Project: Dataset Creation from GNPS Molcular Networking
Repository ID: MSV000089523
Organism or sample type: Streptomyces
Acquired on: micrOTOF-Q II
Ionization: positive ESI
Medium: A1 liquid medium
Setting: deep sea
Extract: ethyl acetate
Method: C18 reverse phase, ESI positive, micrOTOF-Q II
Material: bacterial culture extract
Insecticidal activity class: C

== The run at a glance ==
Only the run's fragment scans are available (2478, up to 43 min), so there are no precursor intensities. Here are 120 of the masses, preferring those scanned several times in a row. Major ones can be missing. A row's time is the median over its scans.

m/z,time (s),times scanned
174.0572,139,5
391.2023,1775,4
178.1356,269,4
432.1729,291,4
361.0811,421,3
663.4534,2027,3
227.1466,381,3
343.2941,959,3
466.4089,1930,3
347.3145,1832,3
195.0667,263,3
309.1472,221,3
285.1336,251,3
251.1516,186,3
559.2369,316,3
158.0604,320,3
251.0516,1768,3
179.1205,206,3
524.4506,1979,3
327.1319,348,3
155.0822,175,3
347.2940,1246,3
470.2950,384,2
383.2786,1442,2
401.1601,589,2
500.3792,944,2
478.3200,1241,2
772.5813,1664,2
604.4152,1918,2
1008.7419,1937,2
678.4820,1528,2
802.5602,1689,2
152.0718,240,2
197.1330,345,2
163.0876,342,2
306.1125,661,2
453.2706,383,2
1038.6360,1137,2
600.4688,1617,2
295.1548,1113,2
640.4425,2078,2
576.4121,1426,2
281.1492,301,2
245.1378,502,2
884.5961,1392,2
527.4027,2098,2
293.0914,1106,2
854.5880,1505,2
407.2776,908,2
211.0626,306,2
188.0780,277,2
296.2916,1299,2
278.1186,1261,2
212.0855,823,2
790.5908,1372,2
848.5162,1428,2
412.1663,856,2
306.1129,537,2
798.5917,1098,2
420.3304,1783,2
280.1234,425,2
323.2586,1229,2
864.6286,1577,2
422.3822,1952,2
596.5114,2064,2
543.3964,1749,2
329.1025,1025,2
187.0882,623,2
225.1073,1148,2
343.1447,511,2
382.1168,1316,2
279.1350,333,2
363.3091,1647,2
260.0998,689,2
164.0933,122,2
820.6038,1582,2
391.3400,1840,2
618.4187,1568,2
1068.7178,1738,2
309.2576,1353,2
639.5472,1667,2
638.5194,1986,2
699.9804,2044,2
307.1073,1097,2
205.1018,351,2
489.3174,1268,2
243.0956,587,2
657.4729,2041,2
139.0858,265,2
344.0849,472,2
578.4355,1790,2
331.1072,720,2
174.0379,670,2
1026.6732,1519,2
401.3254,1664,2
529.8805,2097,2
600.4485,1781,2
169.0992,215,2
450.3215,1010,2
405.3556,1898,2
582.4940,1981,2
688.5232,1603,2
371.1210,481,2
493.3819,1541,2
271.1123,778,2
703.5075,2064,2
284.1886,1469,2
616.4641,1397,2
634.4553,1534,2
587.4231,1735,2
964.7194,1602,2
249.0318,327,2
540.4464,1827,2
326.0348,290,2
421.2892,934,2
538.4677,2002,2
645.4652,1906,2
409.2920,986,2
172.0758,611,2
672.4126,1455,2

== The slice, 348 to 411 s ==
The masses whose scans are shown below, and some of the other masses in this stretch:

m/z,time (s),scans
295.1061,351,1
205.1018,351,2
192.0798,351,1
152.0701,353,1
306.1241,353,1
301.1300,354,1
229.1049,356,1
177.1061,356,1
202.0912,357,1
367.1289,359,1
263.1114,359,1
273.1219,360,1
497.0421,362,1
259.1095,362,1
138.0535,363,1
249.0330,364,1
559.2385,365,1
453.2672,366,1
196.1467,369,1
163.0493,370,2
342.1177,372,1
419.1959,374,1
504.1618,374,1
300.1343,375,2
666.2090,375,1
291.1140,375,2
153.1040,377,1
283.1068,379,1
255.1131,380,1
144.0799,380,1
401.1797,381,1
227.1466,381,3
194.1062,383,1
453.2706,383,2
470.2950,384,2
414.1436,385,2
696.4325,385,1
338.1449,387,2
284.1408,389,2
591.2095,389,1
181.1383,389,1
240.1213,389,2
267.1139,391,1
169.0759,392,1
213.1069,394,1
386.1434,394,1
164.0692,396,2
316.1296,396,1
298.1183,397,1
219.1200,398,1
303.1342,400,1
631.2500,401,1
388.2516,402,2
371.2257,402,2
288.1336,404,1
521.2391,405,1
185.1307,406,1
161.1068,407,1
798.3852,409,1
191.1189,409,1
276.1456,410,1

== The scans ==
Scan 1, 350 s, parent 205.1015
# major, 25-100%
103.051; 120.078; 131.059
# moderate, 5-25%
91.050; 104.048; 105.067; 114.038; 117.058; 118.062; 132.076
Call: Precursor loses C3H9NO2 to 114.038.

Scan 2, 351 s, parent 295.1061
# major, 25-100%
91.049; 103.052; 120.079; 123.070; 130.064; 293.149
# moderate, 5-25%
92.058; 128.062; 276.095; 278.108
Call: By mass alone: 130.064 C9H8N+. Commonly read as 130.064 (indole methylene), though other structures fit.

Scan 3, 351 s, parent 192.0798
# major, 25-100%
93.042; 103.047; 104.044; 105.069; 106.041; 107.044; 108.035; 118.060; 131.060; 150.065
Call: Unknown.

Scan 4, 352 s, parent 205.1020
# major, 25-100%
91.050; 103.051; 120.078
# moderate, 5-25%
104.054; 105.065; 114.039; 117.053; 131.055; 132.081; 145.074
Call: No confident match or formula.

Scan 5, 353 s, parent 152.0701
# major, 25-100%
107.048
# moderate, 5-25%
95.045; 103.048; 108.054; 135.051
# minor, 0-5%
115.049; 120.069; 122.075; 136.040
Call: Ion formula C8H10NO2+; adduct and structure open. Confidence 1.00.
Assigned peaks:
- 107.048 C7H7O+ (loss of CH3NO)

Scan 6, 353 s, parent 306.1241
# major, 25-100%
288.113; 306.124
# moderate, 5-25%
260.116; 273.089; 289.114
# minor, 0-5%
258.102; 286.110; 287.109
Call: Tentative composition C18H16N3O2+. Confidence 0.52.
Assigned peaks:
- 260.116 C17H14N3+ (loss of CH2O2)
- 288.113 C18H14N3O+ (loss of H2O)
- 306.124 C18H16N3O2+ (precursor)

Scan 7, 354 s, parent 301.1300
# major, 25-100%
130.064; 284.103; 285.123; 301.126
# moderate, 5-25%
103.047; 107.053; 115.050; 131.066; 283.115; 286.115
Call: Precursor loses NH3 to 284.103. By mass alone: 130.064 C9H8N+. Commonly read as 130.064 (indole methylene), though other structures fit.

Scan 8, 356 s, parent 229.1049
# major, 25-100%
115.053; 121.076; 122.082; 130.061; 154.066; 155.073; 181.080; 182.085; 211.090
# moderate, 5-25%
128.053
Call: No annotation.

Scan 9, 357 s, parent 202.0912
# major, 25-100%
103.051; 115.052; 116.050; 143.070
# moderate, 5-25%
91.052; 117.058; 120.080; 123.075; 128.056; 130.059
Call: Unknown.

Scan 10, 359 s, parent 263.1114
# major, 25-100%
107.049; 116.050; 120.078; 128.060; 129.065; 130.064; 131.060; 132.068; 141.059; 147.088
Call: By mass alone: 130.064 C9H8N+. Commonly read as 130.064 (indole methylene), though other structures fit.

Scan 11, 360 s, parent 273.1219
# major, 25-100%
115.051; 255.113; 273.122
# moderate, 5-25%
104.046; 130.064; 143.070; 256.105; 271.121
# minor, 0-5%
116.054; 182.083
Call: By mass alone: 130.064 C9H8N+. Commonly read as 130.064 (indole methylene), though other structures fit.

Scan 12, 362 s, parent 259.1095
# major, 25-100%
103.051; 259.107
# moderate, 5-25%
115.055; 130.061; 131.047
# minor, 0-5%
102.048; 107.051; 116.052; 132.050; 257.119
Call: Unknown.

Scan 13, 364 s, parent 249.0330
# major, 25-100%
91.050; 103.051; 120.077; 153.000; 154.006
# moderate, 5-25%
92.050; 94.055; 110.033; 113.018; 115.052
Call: By mass alone: 92.050 C6H6N+.

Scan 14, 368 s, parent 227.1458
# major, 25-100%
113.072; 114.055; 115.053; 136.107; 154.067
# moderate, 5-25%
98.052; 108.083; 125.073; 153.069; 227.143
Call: Unknown.

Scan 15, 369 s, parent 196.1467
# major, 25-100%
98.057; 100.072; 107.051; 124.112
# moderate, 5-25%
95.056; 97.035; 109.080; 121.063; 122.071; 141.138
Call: Unknown.

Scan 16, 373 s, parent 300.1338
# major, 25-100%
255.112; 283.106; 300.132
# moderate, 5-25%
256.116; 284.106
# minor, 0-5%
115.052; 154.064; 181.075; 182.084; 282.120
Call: Ion formula C16H18N3O3+; adduct and structure open. Confidence 0.98.
Assigned peaks:
- 181.075 C12H9N2+
- 255.112 C15H15N2O2+ (loss of CH3NO)
- 283.106 C16H15N2O3+ (loss of NH3)
- 300.132 C16H18N3O3+ (precursor)

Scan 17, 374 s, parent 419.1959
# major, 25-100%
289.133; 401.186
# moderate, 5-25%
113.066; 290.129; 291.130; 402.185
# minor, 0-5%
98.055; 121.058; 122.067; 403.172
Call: Tentative composition C25H27N2O4+. Confidence 0.63.
Assigned peaks:
- 289.133 C19H17N2O+
- 290.129 C20H18O2+•
- 401.186 C25H25N2O3+ (loss of H2O)

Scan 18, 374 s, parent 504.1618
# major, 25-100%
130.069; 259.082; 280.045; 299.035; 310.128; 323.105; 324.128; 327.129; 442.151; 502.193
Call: No confident match or formula.

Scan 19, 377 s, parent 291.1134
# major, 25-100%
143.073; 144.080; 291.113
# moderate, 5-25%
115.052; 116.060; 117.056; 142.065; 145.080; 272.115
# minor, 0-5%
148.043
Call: Tentative composition C18H15N2O2+. Confidence 0.53.
Structure candidates, most likely first:
- O=C1c2ccccc2C(=O)N1CCc1c[nH]c2ccccc12 as [M+H]+, p=0.13
- 2-[2-(1H-indol-3-yl)ethylcarbamoyl]benzoic acid, O=C(O)c1ccccc1C(=O)NCCc1c[nH]c2ccccc12 as [M+H-H2O]+, p=0.04
- something else, p=0.83
Assigned peaks:
- 117.056 C8H7N+•
- 142.065 C10H8N+
- 143.073 C10H9N+•
- 144.080 C10H10N+
- 291.113 C18H15N2O2+ (precursor)

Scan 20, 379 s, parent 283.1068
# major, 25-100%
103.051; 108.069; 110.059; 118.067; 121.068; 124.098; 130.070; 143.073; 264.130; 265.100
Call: Tentative composition C16H15N2O3+. Another ion of the same compound would help confirm this.

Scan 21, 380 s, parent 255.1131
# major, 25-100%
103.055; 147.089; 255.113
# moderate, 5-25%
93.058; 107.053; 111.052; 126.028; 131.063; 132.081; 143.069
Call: By mass alone: 132.081 C9H10N+, 103.055 C8H7+.

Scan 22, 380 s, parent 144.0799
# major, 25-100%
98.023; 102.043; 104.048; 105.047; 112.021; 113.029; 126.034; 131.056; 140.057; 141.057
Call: By mass alone: 104.048 C7H6N+.

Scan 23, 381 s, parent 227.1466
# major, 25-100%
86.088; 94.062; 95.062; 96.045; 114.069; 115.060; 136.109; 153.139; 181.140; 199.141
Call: Precursor loses CH2O2 to 181.140. By mass alone: 153.139 C9H17N2+.

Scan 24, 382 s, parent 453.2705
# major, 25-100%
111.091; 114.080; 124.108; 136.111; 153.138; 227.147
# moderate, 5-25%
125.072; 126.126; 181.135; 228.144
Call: By mass alone: 153.138 C9H17N2+, 136.111 C9H14N+, 126.126 C8H16N+, 111.091 C6H11N2+.

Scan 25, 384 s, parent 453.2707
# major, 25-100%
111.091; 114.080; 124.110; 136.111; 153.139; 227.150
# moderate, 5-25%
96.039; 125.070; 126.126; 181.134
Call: By mass alone: 153.139 C9H17N2+, 136.111 C9H14N+, 111.091 C6H11N2+.

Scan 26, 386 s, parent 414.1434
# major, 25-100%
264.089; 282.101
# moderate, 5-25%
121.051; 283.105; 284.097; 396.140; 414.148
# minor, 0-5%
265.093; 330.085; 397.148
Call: Ion C16H24N5O6S+, likely [M+H]+ of C16H23N5O6S; structure open. This scan alone may not settle the call. Confidence 0.91.
Assigned peaks:
- 121.051 C5H5N4+
- 282.101 C11H16N5O2S+
- 330.085 C11H16N5O5S+ (loss of C5H8O)

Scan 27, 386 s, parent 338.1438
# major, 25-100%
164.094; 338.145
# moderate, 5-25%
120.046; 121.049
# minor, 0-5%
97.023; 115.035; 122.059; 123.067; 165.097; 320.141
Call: Ion C14H20N5O5+, likely [M+H]+ of C14H19N5O5; structure open. Confidence 0.95.
Assigned peaks:
- 122.059 C7H8NO+
- 164.094 C9H12N2O+•
- 338.145 C14H20N5O5+ (precursor)

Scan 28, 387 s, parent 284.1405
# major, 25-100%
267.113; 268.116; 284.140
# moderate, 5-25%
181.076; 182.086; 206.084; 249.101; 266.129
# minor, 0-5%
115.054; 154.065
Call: Ion C16H18N3O2+, likely [M+H]+ of C16H17N3O2; structure open. Confidence 0.98. Class: Harmala alkaloids.
Structure candidates for C16H17N3O2 [M+H]+, most likely first:
- NC(=O)C(CCO)Cc1nccc2c1[nH]c1ccccc12 (in silico), p=0.16
- something else, p=0.84
Assigned peaks:
- 115.054 C9H7+
- 154.065 C11H8N+
- 181.076 C12H9N2+
- 249.101 C16H13N2O+ (loss of H2O + NH3)
- 266.129 C16H16N3O+ (loss of H2O)
- 267.113 C16H15N2O2+ (loss of NH3)
- 284.140 C16H18N3O2+ (precursor)

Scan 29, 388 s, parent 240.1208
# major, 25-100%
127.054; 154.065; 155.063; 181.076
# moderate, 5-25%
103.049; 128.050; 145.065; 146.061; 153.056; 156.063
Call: By mass alone: 103.049 C3H7N2O2+.

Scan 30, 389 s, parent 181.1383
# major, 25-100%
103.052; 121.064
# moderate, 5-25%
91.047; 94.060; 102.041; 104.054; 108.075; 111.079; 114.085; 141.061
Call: No confident match or formula.

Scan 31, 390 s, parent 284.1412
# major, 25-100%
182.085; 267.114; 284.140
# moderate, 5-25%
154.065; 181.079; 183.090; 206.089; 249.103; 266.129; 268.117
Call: Tentative formulas, best first: C13H22N3O2S+ 0.45; C14H23NO3P+ 0.09. Precursor loses NH3 to 267.114, H2O to 266.129, H2O + NH3 to 249.103.

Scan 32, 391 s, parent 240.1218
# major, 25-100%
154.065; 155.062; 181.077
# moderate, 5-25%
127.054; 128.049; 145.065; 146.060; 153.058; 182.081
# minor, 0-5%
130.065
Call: Unknown.

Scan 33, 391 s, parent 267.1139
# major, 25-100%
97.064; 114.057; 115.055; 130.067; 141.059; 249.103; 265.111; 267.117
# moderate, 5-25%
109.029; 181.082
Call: Comes out with scan 28, and together they fit one molecule, C16H17N3O2, as [M+H]+ there and [M+H-NH3]+ here. Without that clue: Precursor loses H2O to 249.103. By mass alone: 109.029 C6H5O2+.

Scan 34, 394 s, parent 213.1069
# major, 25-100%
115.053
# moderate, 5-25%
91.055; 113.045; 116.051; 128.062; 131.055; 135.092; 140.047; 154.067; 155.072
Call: Tentative formulas, best first: C10H17N2OS+ 0.59. The first would be C10H16N2OS as [M+H]+. Under C10H17N2OS+: fragments: 154.067 C8H12NS+, 135.092 C8H11N2+, 116.051 C5H10NS+, 115.053 C9H7+, 91.055 C7H7+.

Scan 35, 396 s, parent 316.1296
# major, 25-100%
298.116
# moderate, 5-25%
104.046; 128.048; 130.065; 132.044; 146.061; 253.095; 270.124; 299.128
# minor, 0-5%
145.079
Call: Ion C16H18N3O4+, likely [M+H]+ of C16H17N3O4; structure open. Confidence 0.92.
Structure candidates for C16H17N3O4 [M+H]+, most likely first:
- Asperochramide D, O=C1NC(CC2(O)C(=O)Nc3ccccc32)C(=O)N2CCCC12, p=0.19
- O=C1C2CCCN2C(=O)C2(O)CC3(O)c4ccccc4NC3N12 (in silico), p=0.03
- O=C1C2C(O)C3(O)c4ccccc4NC3N2C(=O)C2CCCN12 (in silico), p=0.03
- something else, p=0.75
Assigned peaks:
- 128.048 C9H6N+
- 130.065 C9H8N+
- 132.044 C8H6NO+
- 253.095 C15H13N2O2+ (loss of CH5NO2)
- 270.124 C15H16N3O2+ (loss of CH2O2)
- 298.116 C16H16N3O3+ (loss of H2O)

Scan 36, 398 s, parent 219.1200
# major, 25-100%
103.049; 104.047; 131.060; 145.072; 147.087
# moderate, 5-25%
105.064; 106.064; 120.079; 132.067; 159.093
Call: By mass alone: 106.064 C7H8N+.

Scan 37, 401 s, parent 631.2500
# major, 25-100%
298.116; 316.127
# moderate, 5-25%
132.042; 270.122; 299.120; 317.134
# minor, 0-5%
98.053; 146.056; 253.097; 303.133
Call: Elutes with scan 35, and together they fit one molecule, C16H17N3O4, as [M+H]+ there and [2M+H]+ here. That would make the ion C32H35N6O8+.
Assigned peaks:
- 146.056 C4H8N3O3+
- 253.097 C15H13N2O2+
- 270.122 C15H16N3O2+
- 298.116 C16H16N3O3+
- 316.127 C16H18N3O4+

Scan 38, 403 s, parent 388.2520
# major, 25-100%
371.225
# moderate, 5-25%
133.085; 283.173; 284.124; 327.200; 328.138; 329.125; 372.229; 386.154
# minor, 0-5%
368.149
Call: Tentative formulas, best first: C20H38NO4S+ 0.49. Precursor loses NH3 to 371.225.

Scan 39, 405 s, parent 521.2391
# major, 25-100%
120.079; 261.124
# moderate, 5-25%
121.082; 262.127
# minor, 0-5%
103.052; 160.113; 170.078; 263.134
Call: Ion formula C28H33N4O6+; adduct and structure open. Confidence 0.98. Class: Carboxylic acids and derivatives.
Assigned peaks:
- 120.079 C8H10N+

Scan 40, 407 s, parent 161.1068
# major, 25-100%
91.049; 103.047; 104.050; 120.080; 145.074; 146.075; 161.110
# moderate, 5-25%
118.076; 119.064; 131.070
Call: By mass alone: 120.080 C8H10N+, 104.050 C7H6N+. Commonly read as 120.080 (phenylalanine immonium), though other structures fit.

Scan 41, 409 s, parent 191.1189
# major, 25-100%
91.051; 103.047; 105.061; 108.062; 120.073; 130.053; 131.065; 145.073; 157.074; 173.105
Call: Unknown.

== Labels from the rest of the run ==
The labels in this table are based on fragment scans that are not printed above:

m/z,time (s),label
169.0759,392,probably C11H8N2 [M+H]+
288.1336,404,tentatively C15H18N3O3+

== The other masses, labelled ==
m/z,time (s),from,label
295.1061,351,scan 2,unknown
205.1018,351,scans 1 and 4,unknown
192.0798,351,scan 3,unknown
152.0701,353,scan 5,C8H10NO2+
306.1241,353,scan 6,tentatively C18H16N3O2+
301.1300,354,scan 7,unknown
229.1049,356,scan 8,unknown
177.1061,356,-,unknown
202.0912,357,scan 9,unknown
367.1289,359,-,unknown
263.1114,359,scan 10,unknown
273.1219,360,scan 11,unknown
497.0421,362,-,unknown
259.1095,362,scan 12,unknown
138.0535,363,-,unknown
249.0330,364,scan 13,unknown
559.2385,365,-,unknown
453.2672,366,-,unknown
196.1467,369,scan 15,unknown
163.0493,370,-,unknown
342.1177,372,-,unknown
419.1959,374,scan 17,tentatively C25H27N2O4+
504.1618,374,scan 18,unknown
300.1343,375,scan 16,C16H18N3O3+
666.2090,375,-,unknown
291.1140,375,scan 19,tentatively C18H15N2O2+
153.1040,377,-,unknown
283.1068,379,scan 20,tentatively C16H15N2O3+
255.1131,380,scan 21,unknown
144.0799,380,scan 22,unknown
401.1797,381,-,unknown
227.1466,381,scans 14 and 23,unknown
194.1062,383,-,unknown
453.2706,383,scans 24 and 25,unknown
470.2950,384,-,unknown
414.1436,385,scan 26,probably C16H23N5O6S [M+H]+
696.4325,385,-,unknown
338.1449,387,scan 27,probably C14H19N5O5 [M+H]+
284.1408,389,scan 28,probably C16H17N3O2 [M+H]+
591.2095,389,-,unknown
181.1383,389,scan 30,unknown
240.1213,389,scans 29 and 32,unknown
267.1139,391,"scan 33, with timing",probably [M+H-NH3]+ of the molecule that gives 284.1408 (C16H17N3O2)
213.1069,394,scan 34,unknown
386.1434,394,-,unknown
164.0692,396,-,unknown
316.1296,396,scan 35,probably C16H17N3O4 [M+H]+
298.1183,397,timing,probably [M+H-H2O]+ of the molecule that gives 316.1296 (C16H17N3O4)
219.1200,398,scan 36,unknown
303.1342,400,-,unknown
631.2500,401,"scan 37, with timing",probably [2M+H]+ of the molecule that gives 316.1296 (C16H17N3O4)
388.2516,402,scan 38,unknown
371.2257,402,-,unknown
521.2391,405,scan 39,C28H33N4O6+
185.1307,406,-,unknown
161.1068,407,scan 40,unknown
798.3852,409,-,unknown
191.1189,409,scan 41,unknown
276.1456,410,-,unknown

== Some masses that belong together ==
- At 389 s, 2 masses probably come from one molecule, C16H17N3O2: 284.1408 [M+H]+ and 267.1139 [M+H-NH3]+.
- At 396 s, 3 masses probably come from one molecule, C16H17N3O4: 316.1296 [M+H]+, 298.1183 [M+H-H2O]+ and 631.2500 [2M+H]+.